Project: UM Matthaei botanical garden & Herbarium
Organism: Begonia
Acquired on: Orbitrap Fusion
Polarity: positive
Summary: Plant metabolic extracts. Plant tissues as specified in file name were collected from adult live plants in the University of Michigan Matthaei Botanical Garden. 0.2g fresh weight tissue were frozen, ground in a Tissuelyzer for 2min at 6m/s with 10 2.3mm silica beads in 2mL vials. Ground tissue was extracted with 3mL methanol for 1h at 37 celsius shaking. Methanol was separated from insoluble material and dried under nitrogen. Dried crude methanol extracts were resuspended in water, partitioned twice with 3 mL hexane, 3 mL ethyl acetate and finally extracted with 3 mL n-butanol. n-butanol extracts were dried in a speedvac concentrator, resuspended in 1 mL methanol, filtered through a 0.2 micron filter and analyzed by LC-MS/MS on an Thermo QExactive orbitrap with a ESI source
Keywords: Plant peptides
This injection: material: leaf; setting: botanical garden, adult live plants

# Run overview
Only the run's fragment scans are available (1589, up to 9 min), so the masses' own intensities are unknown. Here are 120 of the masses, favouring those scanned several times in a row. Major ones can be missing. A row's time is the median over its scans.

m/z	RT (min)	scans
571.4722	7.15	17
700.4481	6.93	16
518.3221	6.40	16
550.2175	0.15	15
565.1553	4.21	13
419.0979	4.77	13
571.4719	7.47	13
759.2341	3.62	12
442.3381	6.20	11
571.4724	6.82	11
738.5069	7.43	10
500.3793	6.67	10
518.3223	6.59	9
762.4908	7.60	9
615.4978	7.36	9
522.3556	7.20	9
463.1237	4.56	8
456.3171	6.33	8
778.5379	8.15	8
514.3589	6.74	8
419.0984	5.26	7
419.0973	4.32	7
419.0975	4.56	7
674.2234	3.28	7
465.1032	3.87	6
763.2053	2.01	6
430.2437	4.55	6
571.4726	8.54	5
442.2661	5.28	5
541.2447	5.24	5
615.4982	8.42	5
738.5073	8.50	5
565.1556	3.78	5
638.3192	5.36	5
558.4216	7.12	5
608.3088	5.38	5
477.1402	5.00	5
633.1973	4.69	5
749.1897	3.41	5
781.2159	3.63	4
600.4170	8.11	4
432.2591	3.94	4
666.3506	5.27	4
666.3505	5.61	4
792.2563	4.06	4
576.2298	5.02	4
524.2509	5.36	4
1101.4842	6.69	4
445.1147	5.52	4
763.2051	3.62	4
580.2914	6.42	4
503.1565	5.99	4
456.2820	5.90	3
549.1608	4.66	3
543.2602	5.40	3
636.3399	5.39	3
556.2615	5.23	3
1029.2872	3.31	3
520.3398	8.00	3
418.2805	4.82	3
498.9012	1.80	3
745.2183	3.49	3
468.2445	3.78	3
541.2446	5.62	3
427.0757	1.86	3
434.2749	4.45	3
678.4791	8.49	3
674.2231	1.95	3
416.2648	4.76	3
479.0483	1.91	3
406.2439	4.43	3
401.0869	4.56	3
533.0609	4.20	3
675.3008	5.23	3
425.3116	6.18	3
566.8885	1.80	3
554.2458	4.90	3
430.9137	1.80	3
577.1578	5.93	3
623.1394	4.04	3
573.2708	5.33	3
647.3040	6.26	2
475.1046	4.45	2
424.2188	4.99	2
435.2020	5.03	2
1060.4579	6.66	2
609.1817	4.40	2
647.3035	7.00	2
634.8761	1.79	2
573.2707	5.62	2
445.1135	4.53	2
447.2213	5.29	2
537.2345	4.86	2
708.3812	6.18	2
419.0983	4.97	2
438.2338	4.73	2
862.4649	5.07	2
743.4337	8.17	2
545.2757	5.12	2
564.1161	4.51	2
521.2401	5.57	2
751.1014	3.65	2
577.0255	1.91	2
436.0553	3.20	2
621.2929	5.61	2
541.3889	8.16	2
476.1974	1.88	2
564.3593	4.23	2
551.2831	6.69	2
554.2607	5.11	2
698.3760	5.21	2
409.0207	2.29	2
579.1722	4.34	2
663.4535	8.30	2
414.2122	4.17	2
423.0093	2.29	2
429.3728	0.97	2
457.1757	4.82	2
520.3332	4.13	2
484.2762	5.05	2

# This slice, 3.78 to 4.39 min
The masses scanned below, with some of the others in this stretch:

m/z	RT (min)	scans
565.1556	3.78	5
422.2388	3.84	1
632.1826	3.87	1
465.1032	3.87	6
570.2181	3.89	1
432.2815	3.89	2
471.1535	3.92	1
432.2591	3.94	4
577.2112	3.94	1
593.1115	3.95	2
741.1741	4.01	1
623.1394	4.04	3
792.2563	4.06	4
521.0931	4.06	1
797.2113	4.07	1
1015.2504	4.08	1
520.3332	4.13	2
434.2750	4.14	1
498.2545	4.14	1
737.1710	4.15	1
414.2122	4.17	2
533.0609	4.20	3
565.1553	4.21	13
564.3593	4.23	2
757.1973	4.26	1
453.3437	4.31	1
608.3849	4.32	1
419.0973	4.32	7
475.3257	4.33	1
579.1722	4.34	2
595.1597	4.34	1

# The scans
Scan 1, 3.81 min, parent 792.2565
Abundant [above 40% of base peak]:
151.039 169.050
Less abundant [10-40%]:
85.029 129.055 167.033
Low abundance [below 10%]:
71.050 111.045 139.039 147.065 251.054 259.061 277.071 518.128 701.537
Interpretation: Likely formula C33H42O21 ([M+NH4]+, ion C33H46NO21+).
Peak assignments:
m/z 71.050 C4H7O+
m/z 85.029 C4H5O2+
m/z 129.055 C6H9O3+
m/z 139.039 C7H7O3+
m/z 147.065 C6H11O4+
m/z 151.039 C8H7O3+
m/z 167.033 C8H7O4+
m/z 169.050 C8H9O4+
m/z 277.071 C14H13O6+

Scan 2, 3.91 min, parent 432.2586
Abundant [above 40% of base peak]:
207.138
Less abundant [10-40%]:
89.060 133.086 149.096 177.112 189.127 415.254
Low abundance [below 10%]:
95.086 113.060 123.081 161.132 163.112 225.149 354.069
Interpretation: Likely formula C21H34O8 ([M+NH4]+, ion C21H38NO8+).
Peak assignments:
m/z 89.060 C4H9O2+
m/z 95.086 C7H11+
m/z 113.060 C6H9O2+
m/z 123.081 C8H11O+
m/z 133.086 C6H13O3+
m/z 149.096 C10H13O+
m/z 161.132 C12H17+
m/z 163.112 C11H15O+
m/z 177.112 C8H17O4+
m/z 189.127 C13H17O+
m/z 207.138 C13H19O2+
m/z 225.149 C13H21O3+

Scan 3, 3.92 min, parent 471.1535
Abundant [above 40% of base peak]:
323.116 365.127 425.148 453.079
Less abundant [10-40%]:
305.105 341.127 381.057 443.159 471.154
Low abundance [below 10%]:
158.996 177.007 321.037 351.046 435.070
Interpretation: Mass differences fit CO to 443.159, CH2O2 to 425.148.

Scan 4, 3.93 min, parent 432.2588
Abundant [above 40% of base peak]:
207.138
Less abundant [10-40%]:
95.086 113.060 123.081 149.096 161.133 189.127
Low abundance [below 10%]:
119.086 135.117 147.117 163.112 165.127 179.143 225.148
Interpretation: Likely formula C21H34O8 ([M+NH4]+, ion C21H38NO8+).
Peak assignments:
m/z 95.086 C7H11+
m/z 113.060 C6H9O2+
m/z 119.086 C9H11+
m/z 123.081 C8H11O+
m/z 135.117 C10H15+
m/z 149.096 C10H13O+
m/z 161.133 C12H17+
m/z 163.112 C11H15O+
m/z 165.127 C11H17O+
m/z 189.127 C13H17O+
m/z 207.138 C13H19O2+
m/z 225.148 C13H21O3+

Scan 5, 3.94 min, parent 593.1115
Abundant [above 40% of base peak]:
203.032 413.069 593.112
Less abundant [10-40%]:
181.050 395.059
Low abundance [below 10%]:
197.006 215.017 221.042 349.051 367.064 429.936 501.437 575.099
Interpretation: Likely formula C24H26O16 ([M+Na]+, ion C24H26NaO16+).
Peak assignments:
m/z 181.050 C9H9O4+
m/z 203.032 C9H8NaO4+
m/z 221.042 C9H10NaO5+
m/z 367.064 C14H16NaO10+
m/z 395.059 C15H16NaO11+
m/z 413.069 C15H18NaO12+
m/z 593.112 C24H26NaO16+ precursor
Possible structures for C24H26O16 [M+Na]+ (probability):
0.16 COc1cc(C(=O)OC(C(=O)O)C(O)C(O)C(OC(=O)c2cc(OC)c(O)c(OC)c2)C(=O)O)cc(OC)c1O (in silico)
0.84 something else

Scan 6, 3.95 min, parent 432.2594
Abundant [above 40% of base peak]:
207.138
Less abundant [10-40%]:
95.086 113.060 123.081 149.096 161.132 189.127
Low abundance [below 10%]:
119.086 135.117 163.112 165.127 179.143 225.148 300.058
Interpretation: Likely formula C21H34O8 ([M+NH4]+, ion C21H38NO8+).
Peak assignments:
m/z 95.086 C7H11+
m/z 113.060 C6H9O2+
m/z 123.081 C8H11O+
m/z 135.117 C10H15+
m/z 149.096 C10H13O+
m/z 161.132 C12H17+
m/z 163.112 C11H15O+
m/z 165.127 C11H17O+
m/z 189.127 C13H17O+
m/z 207.138 C13H19O2+

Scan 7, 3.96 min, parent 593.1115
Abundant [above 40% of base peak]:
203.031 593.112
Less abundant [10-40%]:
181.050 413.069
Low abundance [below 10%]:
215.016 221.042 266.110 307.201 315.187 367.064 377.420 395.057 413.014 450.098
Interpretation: Likely formula C24H26O16 ([M+Na]+, ion C24H26NaO16+).
Peak assignments:
m/z 181.050 C9H9O4+
m/z 203.031 C9H8NaO4+
m/z 221.042 C9H10NaO5+
m/z 367.064 C14H16NaO10+
m/z 413.069 C15H18NaO12+
m/z 593.112 C24H26NaO16+ precursor
Possible structures for C24H26O16 [M+Na]+ (probability):
0.16 COc1cc(C(=O)OC(C(=O)O)C(O)C(O)C(OC(=O)c2cc(OC)c(O)c(OC)c2)C(=O)O)cc(OC)c1O (in silico)
0.84 something else

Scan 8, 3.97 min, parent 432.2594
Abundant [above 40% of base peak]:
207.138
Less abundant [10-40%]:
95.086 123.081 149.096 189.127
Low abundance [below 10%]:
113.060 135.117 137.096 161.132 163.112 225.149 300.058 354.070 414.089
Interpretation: Likely formula C21H34O8 ([M+NH4]+, ion C21H38NO8+).
Peak assignments:
m/z 95.086 C7H11+
m/z 113.060 C6H9O2+
m/z 123.081 C8H11O+
m/z 135.117 C10H15+
m/z 137.096 C9H13O+
m/z 149.096 C10H13O+
m/z 161.132 C12H17+
m/z 163.112 C11H15O+
m/z 189.127 C13H17O+
m/z 207.138 C13H19O2+
m/z 225.149 C13H21O3+

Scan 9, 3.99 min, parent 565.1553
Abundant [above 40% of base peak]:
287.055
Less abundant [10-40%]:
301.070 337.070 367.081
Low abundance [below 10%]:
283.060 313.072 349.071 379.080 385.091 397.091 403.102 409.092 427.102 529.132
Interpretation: Likely formula C26H28O14 ([M+H]+, ion C26H29O14+).
Peak assignments:
m/z 283.060 C16H11O5+
m/z 287.055 C15H11O6+
m/z 301.070 C16H13O6+
m/z 313.072 C17H13O6+
m/z 337.070 C19H13O6+
m/z 367.081 C20H15O7+
m/z 385.091 C20H17O8+
m/z 403.102 C20H19O9+

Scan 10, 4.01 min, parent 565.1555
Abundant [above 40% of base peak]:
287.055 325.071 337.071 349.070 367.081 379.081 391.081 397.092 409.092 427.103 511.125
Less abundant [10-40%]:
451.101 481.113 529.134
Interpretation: Isoschaftoside, O=c1cc(-c2ccc(O)cc2)oc2c(C3OC(CO)C(O)C(O)C3O)c(O)c(C3OCC(O)C(O)C3O)c(O)c12 or a close isomer (C26H28O14, [M+H]+).
Peak assignments:
m/z 287.055 C15H11O6+
m/z 325.071 C18H13O6+
m/z 337.071 C19H13O6+
m/z 367.081 C20H15O7+
m/z 397.092 C21H17O8+
m/z 427.103 C22H19O9+
m/z 451.101 C24H19O9+
m/z 481.113 C25H21O10+
m/z 511.125 C26H23O11+ loss of 3 H2O
m/z 529.134 C26H25O12+ loss of 2 H2O
Possible structures for C26H28O14 [M+H]+ (probability):
0.31 Isoschaftoside, O=c1cc(-c2ccc(O)cc2)oc2c(C3OC(CO)C(O)C(O)C3O)c(O)c(C3OCC(O)C(O)C3O)c(O)c12
0.27 Schaftoside, O=c1cc(-c2ccc(O)cc2)oc2c(C3OCC(O)C(O)C3O)c(O)c(C3OC(CO)C(O)C(O)C3O)c(O)c12
0.04 Apigenin 6-C-glucoside 8-C-arabinoside, O=c1cc(-c2ccc(O)cc2)oc2c(C3OC(CO)C(O)C3O)c(O)c(C3OC(CO)C(O)C(O)C3O)c(O)c12
0.03 O=c1c(C2OCC(O)C(O)C2O)c(-c2ccc(O)cc2)oc2cc(O)c(C3OC(CO)C(O)C(O)C3O)c(O)c12
0.35 something else

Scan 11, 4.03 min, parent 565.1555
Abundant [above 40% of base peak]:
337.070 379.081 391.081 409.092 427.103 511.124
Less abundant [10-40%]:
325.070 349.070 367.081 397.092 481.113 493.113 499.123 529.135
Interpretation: Isoschaftoside, C26H28O14, [M+H]+, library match (level 2). SMILES O=c1cc(-c2ccc(O)cc2)oc2c(C3OC(CO)C(O)C(O)C3O)c(O)c(C3OCC(O)C(O)C3O)c(O)c12 The isomer Schaftoside (O=c1cc(-c2ccc(O)cc2)oc2c(C3OCC(O)C(O)C3O)c(O)c(C3OC(CO)C(O)C(O)C3O)c(O)c12) fits about as well.
Peak assignments:
m/z 325.070 C18H13O6+
m/z 337.070 C19H13O6+
m/z 367.081 C20H15O7+
m/z 397.092 C21H17O8+
m/z 427.103 C22H19O9+
m/z 481.113 C25H21O10+
m/z 493.113 C26H21O10+
m/z 499.123 C25H23O11+
m/z 511.124 C26H23O11+ loss of 3 H2O
m/z 529.135 C26H25O12+ loss of 2 H2O

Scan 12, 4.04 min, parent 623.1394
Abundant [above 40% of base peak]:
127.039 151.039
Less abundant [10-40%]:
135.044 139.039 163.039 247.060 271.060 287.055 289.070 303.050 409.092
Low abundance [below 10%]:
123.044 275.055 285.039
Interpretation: Formula candidates: C31H27O14+, score 0.75. The first would be C31H26O14 as [M+H]+. Assuming C31H27O14+: assigned ions: 409.092 C22H17O8+, 303.050 C15H11O7+, 289.070 C15H13O6+, 287.055 C15H11O6+, 285.039 C15H9O6+, 271.060 C15H11O5+, 247.060 C13H11O5+, 163.039 C9H7O3+, 151.039 C8H7O3+, 139.039 C7H7O3+, 135.044 C8H7O2+, 127.039 C6H7O3+, 123.044 C7H7O2+.

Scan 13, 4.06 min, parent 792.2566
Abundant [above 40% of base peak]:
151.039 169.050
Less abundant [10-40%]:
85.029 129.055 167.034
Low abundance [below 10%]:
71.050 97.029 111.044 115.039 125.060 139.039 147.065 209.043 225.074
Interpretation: Likely formula C33H42O21 ([M+NH4]+, ion C33H46NO21+).
Peak assignments:
m/z 71.050 C4H7O+
m/z 85.029 C4H5O2+
m/z 97.029 C5H5O2+
m/z 111.044 C6H7O2+
m/z 115.039 C5H7O3+
m/z 125.060 C7H9O2+
m/z 129.055 C6H9O3+
m/z 139.039 C7H7O3+
m/z 147.065 C6H11O4+
m/z 151.039 C8H7O3+
m/z 167.034 C8H7O4+
m/z 169.050 C8H9O4+

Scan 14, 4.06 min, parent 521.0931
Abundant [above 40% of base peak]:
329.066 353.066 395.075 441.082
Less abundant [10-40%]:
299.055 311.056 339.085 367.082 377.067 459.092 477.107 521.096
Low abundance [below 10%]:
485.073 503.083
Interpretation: The ion is C23H21O14+.
Peak assignments:
m/z 299.055 C16H11O6+
m/z 311.056 C17H11O6+
m/z 329.066 C17H13O7+
m/z 339.085 C19H15O6+
m/z 353.066 C19H13O7+
m/z 367.082 C20H15O7+
m/z 377.067 C21H13O7+
m/z 395.075 C21H15O8+
m/z 441.082 C22H17O10+ loss of CH4O4
m/z 459.092 C22H19O11+ loss of CH2O3
m/z 477.107 C22H21O12+ loss of CO2
m/z 485.073 C23H17O12+ loss of 2 H2O
m/z 503.083 C23H19O13+ loss of H2O
m/z 521.096 C23H21O14+ precursor

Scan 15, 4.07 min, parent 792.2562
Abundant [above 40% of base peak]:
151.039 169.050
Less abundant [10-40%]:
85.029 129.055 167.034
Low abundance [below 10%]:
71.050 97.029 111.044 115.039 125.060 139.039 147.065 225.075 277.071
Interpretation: Likely formula C33H42O21 ([M+NH4]+, ion C33H46NO21+).
Peak assignments:
m/z 71.050 C4H7O+
m/z 85.029 C4H5O2+
m/z 97.029 C5H5O2+
m/z 111.044 C6H7O2+
m/z 115.039 C5H7O3+
m/z 125.060 C7H9O2+
m/z 129.055 C6H9O3+
m/z 139.039 C7H7O3+
m/z 147.065 C6H11O4+
m/z 151.039 C8H7O3+
m/z 167.034 C8H7O4+
m/z 169.050 C8H9O4+
m/z 225.075 C11H13O5+
m/z 277.071 C14H13O6+

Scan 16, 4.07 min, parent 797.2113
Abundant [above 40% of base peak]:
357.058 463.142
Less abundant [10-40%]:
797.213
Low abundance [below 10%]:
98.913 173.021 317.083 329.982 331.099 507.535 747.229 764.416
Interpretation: This mass peaks at the same time as that of scan 1, and the two masses fit one molecule, C33H42O21, as [M+NH4]+ there and [M+Na]+ here. The ion is then C33H42NaO21+.
Peak assignments:
m/z 357.058 C16H14NaO8+
m/z 463.142 C17H28NaO13+
m/z 797.213 C33H42NaO21+ precursor

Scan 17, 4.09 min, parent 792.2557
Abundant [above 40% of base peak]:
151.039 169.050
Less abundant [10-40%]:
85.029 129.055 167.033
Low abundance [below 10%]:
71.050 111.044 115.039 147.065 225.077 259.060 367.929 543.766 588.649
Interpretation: Likely formula C33H42O21 ([M+NH4]+, ion C33H46NO21+).
Peak assignments:
m/z 71.050 C4H7O+
m/z 85.029 C4H5O2+
m/z 111.044 C6H7O2+
m/z 115.039 C5H7O3+
m/z 129.055 C6H9O3+
m/z 147.065 C6H11O4+
m/z 151.039 C8H7O3+
m/z 167.033 C8H7O4+
m/z 169.050 C8H9O4+
m/z 225.077 C11H13O5+
m/z 259.060 C14H11O5+

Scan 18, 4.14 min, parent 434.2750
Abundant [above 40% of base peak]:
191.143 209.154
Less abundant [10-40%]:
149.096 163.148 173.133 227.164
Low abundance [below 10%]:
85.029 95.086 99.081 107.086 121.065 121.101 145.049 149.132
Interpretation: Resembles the [M+NH4]+ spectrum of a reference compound (CC(=O)CCC1=C(C)C(OC2OC(CO)C(O)C(O)C2O)C(O)CC1(C)C, m/z 406.2435); the precursor differs by +C2H4. So [M+NH4]+ of C21H36O8. The formula is firmer than the structure.
Peak assignments:
m/z 85.029 C4H5O2+
m/z 95.086 C7H11+
m/z 99.081 C6H11O+
m/z 107.086 C8H11+
m/z 121.101 C9H13+
m/z 145.049 C6H9O4+
m/z 149.096 C10H13O+
m/z 149.132 C11H17+
m/z 163.148 C12H19+
m/z 173.133 C13H17+
m/z 191.143 C13H19O+
m/z 209.154 C13H21O2+
m/z 227.164 C13H23O3+

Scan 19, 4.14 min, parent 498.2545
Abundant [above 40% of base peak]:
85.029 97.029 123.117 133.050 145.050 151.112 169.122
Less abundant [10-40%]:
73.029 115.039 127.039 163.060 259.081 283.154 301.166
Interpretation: Likely formula C21H36O12 ([M+NH4]+, ion C21H40NO12+).
Peak assignments:
m/z 73.029 C3H5O2+
m/z 85.029 C4H5O2+
m/z 97.029 C5H5O2+
m/z 115.039 C5H7O3+
m/z 123.117 C9H15+
m/z 127.039 C6H7O3+
m/z 133.050 C5H9O4+
m/z 145.050 C6H9O4+
m/z 151.112 C10H15O+
m/z 163.060 C6H11O5+
m/z 169.122 C10H17O2+
m/z 259.081 C11H15O7+
m/z 301.166 C15H25O6+

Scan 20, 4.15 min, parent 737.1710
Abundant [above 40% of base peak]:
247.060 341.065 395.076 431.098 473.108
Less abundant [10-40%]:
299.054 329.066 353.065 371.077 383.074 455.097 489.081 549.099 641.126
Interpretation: Likely formula C36H32O17 ([M+H]+, ion C36H33O17+).
Peak assignments:
m/z 247.060 C13H11O5+
m/z 299.054 C16H11O6+
m/z 329.066 C17H13O7+
m/z 341.065 C18H13O7+
m/z 353.065 C19H13O7+
m/z 371.077 C19H15O8+
m/z 395.076 C21H15O8+
m/z 431.098 C21H19O10+
m/z 455.097 C23H19O10+
m/z 473.108 C23H21O11+
m/z 489.081 C26H17O10+

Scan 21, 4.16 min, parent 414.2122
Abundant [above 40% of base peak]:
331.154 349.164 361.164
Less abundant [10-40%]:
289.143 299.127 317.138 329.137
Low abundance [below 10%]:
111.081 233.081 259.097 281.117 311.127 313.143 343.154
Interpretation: Likely formula C20H28O8 ([M+NH4]+, ion C20H32NO8+).
Peak assignments:
m/z 111.081 C7H11O+
m/z 281.117 C18H17O3+
m/z 289.143 C17H21O4+
m/z 299.127 C18H19O4+
m/z 311.127 C19H19O4+
m/z 313.143 C19H21O4+
m/z 317.138 C18H21O5+
m/z 331.154 C19H23O5+
m/z 343.154 C20H23O5+
m/z 349.164 C19H25O6+
m/z 361.164 C20H25O6+ loss of 2 H2O + NH3

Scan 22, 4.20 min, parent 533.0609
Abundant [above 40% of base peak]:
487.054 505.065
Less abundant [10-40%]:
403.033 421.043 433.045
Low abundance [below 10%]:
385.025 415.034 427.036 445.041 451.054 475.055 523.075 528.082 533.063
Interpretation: Mass differences fit CO to 505.065. Formula candidates: C20H21O15S+, score 0.10.

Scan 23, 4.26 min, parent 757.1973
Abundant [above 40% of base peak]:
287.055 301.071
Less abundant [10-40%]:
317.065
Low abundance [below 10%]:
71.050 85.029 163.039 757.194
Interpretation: Ion formula probably C36H37O18+.
Peak assignments:
m/z 287.055 C15H11O6+
m/z 301.071 C16H13O6+
m/z 317.065 C16H13O7+
m/z 757.194 C36H37O18+ precursor
Possible structures (probability):
0.17 Perillanin, O=C(C=Cc1ccc(O)cc1)OCC1OC(Oc2cc3c(OC4OC(CO)C(O)C(O)C4O)cc(O)cc3[o+]c2-c2ccc(O)c(O)c2)C(O)C(O)C1O as [M]+
0.07 Cyanidin 3-(6''-p-coumarylsophoroside), O=C(C=Cc1ccc(O)cc1)OCC1OC(Oc2cc3c(O)cc(O)cc3[o+]c2-c2ccc(O)c(O)c2)C(OC2OC(CO)C(O)C(O)C2O)C(O)C1O as [M]+
0.05 CC1OC(Oc2cc(O)c3c(=O)c(OC4OC(COC(=O)C=Cc5ccc(O)c(O)c5)C(O)C(O)C4O)c(-c4ccc(O)cc4)oc3c2)C(O)C(O)C1O as [M+H]+
0.71 something else

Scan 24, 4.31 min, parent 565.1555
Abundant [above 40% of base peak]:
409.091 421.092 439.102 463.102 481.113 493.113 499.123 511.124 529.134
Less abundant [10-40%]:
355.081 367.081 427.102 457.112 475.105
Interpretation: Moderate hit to Schaftoside, O=c1cc(-c2ccc(O)cc2)oc2c(C3OCC(O)C(O)C3O)c(O)c(C3OC(CO)C(O)C(O)C3O)c(O)c12; C26H28O14 as [M+H]+. The formula is firmer than the structure. The spectrum does not separate it from Isoschaftoside (O=c1cc(-c2ccc(O)cc2)oc2c(C3OC(CO)C(O)C(O)C3O)c(O)c(C3OCC(O)C(O)C3O)c(O)c12).
Peak assignments:
m/z 355.081 C19H15O7+
m/z 421.092 C23H17O8+
m/z 427.102 C22H19O9+
m/z 439.102 C23H19O9+
m/z 457.112 C23H21O10+
m/z 463.102 C25H19O9+
m/z 475.105 C26H19O9+
m/z 481.113 C25H21O10+
m/z 493.113 C26H21O10+
m/z 499.123 C25H23O11+
m/z 511.124 C26H23O11+ loss of 3 H2O
m/z 529.134 C26H25O12+ loss of 2 H2O

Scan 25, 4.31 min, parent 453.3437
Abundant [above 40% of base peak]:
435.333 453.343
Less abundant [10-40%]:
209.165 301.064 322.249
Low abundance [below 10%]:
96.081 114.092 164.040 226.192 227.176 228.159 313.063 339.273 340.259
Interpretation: [M+H]+ of C24H44N4O4; best candidate, uncertain: O=C1CCCCCNC(=O)CCCCCNC(=O)CCCCCNC(=O)CCCCCN1.
Peak assignments:
m/z 114.092 C6H12NO+
m/z 209.165 C12H21N2O+
m/z 322.249 C18H32N3O2+
m/z 340.259 C18H34N3O3+
m/z 435.333 C24H43N4O3+ loss of H2O
m/z 453.343 C24H45N4O4+ precursor
Possible structures for C24H44N4O4 [M+H]+ (probability):
0.62 O=C1CCCCCNC(=O)CCCCCNC(=O)CCCCCNC(=O)CCCCCN1
0.38 something else

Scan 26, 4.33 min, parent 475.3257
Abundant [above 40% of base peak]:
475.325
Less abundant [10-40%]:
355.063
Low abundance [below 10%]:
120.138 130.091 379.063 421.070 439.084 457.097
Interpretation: Appears at about the same time as scan 25, and the two masses fit one molecule, C24H44N4O4, as [M+H]+ there and [M+Na]+ here. That would make the ion C24H44N4NaO4+.

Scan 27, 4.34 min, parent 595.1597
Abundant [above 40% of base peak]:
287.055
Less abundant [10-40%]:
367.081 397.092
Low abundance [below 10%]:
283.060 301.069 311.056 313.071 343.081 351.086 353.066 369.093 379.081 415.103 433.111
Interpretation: Ion formula probably C27H29O15+. The selected precursor is its M+2 isotope peak.

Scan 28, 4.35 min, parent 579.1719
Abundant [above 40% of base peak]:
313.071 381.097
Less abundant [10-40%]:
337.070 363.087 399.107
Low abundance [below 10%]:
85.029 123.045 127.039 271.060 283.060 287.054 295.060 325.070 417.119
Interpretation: [M+H]+ of C27H30O14; a weak lead is CC1OC(c2c(OC3OC(CO)C(O)C(O)C3O)cc3oc(-c4ccc(O)cc4)cc(=O)c3c2O)C(O)C(O)C1O or something close to it. Class: Flavonoids.
Peak assignments:
m/z 127.039 C6H7O3+
m/z 271.060 C15H11O5+
m/z 283.060 C16H11O5+
m/z 313.071 C17H13O6+
m/z 337.070 C19H13O6+
m/z 381.097 C21H17O7+
m/z 399.107 C21H19O8+
m/z 417.119 C21H21O9+

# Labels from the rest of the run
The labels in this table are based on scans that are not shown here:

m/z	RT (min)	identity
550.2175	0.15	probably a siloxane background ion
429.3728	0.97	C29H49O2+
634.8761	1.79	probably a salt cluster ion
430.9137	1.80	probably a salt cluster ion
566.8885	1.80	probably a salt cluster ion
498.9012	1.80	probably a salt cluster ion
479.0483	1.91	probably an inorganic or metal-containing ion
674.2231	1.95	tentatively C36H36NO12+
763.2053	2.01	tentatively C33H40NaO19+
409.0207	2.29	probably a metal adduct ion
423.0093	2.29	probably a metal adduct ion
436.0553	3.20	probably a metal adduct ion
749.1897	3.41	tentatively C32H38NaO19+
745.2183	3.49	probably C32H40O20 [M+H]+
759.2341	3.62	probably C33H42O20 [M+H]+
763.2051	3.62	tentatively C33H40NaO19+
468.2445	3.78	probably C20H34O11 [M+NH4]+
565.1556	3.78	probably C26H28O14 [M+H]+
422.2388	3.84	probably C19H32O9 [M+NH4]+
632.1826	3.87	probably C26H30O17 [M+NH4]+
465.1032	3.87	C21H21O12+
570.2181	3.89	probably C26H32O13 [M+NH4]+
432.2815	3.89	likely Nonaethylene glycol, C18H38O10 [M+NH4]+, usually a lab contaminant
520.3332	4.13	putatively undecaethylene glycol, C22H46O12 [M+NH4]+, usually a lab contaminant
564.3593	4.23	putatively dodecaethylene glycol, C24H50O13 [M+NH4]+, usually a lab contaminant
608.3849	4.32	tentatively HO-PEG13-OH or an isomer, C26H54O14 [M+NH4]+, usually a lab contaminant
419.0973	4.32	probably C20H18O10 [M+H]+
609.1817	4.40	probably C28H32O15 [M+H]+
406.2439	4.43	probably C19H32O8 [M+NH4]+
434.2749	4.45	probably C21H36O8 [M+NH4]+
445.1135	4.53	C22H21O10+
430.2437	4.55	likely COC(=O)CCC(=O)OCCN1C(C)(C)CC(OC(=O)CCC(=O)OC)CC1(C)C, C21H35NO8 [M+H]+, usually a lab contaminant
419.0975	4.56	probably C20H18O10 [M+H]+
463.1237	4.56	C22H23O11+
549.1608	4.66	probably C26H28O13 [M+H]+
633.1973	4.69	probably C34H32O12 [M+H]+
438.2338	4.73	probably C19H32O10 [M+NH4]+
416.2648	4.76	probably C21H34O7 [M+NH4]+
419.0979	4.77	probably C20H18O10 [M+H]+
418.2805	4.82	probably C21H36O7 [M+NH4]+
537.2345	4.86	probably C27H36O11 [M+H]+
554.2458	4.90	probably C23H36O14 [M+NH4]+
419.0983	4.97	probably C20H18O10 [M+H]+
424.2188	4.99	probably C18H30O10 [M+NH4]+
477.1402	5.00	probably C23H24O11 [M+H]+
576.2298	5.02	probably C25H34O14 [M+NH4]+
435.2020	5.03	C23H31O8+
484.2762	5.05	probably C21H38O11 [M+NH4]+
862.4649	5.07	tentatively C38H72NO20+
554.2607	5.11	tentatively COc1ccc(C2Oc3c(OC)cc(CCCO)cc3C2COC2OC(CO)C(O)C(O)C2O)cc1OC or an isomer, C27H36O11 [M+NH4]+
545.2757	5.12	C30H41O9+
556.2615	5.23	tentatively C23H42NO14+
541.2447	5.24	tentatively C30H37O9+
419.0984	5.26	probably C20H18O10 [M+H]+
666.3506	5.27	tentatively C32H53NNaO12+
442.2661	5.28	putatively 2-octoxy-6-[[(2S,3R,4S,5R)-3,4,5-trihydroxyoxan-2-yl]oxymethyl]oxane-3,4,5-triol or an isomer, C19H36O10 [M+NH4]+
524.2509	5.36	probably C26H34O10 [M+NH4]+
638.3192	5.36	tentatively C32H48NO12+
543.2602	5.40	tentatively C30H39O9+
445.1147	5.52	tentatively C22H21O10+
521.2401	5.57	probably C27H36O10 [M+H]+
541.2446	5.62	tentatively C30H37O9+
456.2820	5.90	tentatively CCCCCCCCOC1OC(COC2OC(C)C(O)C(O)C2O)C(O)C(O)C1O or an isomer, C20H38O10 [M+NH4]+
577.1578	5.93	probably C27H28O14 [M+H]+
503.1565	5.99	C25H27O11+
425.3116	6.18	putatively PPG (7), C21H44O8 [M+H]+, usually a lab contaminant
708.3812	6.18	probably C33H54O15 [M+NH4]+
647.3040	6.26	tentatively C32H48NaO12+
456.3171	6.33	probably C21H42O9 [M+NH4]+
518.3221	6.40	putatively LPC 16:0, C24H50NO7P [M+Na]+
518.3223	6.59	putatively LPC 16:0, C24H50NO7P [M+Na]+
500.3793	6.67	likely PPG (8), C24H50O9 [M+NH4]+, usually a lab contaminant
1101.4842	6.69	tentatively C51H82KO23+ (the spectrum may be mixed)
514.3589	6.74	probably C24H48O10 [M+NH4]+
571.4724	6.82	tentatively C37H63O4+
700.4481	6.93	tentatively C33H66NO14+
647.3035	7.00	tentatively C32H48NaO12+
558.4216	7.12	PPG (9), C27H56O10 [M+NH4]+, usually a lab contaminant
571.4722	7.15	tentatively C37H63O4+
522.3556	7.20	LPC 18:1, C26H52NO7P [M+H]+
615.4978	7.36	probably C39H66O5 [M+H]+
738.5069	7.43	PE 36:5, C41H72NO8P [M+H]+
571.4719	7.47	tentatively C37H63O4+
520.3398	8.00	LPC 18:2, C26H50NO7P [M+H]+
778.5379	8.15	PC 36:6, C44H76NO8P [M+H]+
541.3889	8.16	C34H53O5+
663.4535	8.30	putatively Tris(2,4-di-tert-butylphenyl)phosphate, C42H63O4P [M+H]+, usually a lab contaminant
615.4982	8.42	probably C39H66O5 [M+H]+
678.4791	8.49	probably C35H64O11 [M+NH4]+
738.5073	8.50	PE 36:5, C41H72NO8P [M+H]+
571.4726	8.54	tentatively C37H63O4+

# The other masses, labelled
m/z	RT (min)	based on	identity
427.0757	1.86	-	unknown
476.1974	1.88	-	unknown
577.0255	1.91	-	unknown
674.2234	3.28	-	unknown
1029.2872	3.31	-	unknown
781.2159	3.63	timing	probably [M+Na]+ of the molecule that gives 759.2341 (C33H42O20)
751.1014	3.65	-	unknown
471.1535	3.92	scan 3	unknown
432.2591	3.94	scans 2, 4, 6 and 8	probably C21H34O8 [M+NH4]+
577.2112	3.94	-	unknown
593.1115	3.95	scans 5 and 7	probably C24H26O16 [M+Na]+
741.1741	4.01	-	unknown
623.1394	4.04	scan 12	unknown
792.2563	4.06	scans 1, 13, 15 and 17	probably C33H42O21 [M+NH4]+
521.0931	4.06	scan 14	C23H21O14+
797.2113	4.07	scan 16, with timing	probably [M+Na]+ of the molecule that gives 792.2563 (C33H42O21)
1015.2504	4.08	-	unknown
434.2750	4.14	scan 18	probably C21H36O8 [M+NH4]+
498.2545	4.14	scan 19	probably C21H36O12 [M+NH4]+
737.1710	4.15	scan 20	probably C36H32O17 [M+H]+
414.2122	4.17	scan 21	probably C20H28O8 [M+NH4]+
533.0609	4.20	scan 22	unknown
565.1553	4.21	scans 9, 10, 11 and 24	Isoschaftoside or an isomer, C26H28O14 [M+H]+
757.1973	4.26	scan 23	tentatively C36H37O18+
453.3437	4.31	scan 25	tentatively O=C1CCCCCNC(=O)CCCCCNC(=O)CCCCCNC(=O)CCCCCN1, C24H44N4O4 [M+H]+, usually a lab contaminant
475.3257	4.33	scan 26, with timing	probably [M+Na]+ of the molecule that gives 453.3437 (tentatively O=C1CCCCCNC(=O)CCCCCNC(=O)CCCCCNC(=O)CCCCCN1), usually a lab contaminant
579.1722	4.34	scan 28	tentatively CC1OC(c2c(OC3OC(CO)C(O)C(O)C3O)cc3oc(-c4ccc(O)cc4)cc(=O)c3c2O)C(O)C(O)C1O or an isomer, C27H30O14 [M+H]+
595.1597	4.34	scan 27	perhaps an isotope peak of C27H29O15+
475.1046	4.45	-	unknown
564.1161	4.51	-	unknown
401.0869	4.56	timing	probably [M+H-H2O]+ of the molecule that gives 419.0975 (C20H18O10)
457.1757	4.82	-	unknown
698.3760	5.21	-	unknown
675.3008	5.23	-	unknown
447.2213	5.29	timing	probably [M+Na]+ of the molecule that gives 442.2661 (C19H36O10)
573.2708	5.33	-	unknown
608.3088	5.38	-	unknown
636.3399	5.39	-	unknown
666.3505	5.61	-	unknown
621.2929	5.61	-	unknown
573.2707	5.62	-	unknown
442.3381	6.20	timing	probably [M+NH4]+ of the molecule that gives 425.3116 (putatively PPG (7)), usually a lab contaminant
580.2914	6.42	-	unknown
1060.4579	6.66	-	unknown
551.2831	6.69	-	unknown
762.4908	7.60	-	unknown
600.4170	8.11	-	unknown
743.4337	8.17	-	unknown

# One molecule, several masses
- At 3.62 min, 2 masses probably come from one molecule, C33H42O20: 759.2341 [M+H]+ and 781.2159 [M+Na]+.
- At 4.06 min, 2 masses probably come from one molecule, C33H42O21: 792.2563 [M+NH4]+ and 797.2113 [M+Na]+.
- At 4.31 min, 2 masses probably come from one molecule, tentatively O=C1CCCCCNC(=O)CCCCCNC(=O)CCCCCNC(=O)CCCCCN1 (C24H44N4O4), usually a lab contaminant: 453.3437 [M+H]+ and 475.3257 [M+Na]+.
- At 4.56 min, 2 masses probably come from one molecule, C20H18O10: 419.0975 [M+H]+ and 401.0869 [M+H-H2O]+.
- At 5.28 min, 2 masses probably come from one molecule, putatively 2-octoxy-6-[[(2S,3R,4S,5R)-3,4,5-trihydroxyoxan-2-yl]oxymethyl]oxane-3,4,5-triol or an isomer (C19H36O10): 442.2661 [M+NH4]+ and 447.2213 [M+Na]+.
- At 6.18 min, 2 masses probably come from one molecule, putatively PPG (7) (C21H44O8), usually a lab contaminant: 425.3116 [M+H]+ and 442.3381 [M+NH4]+.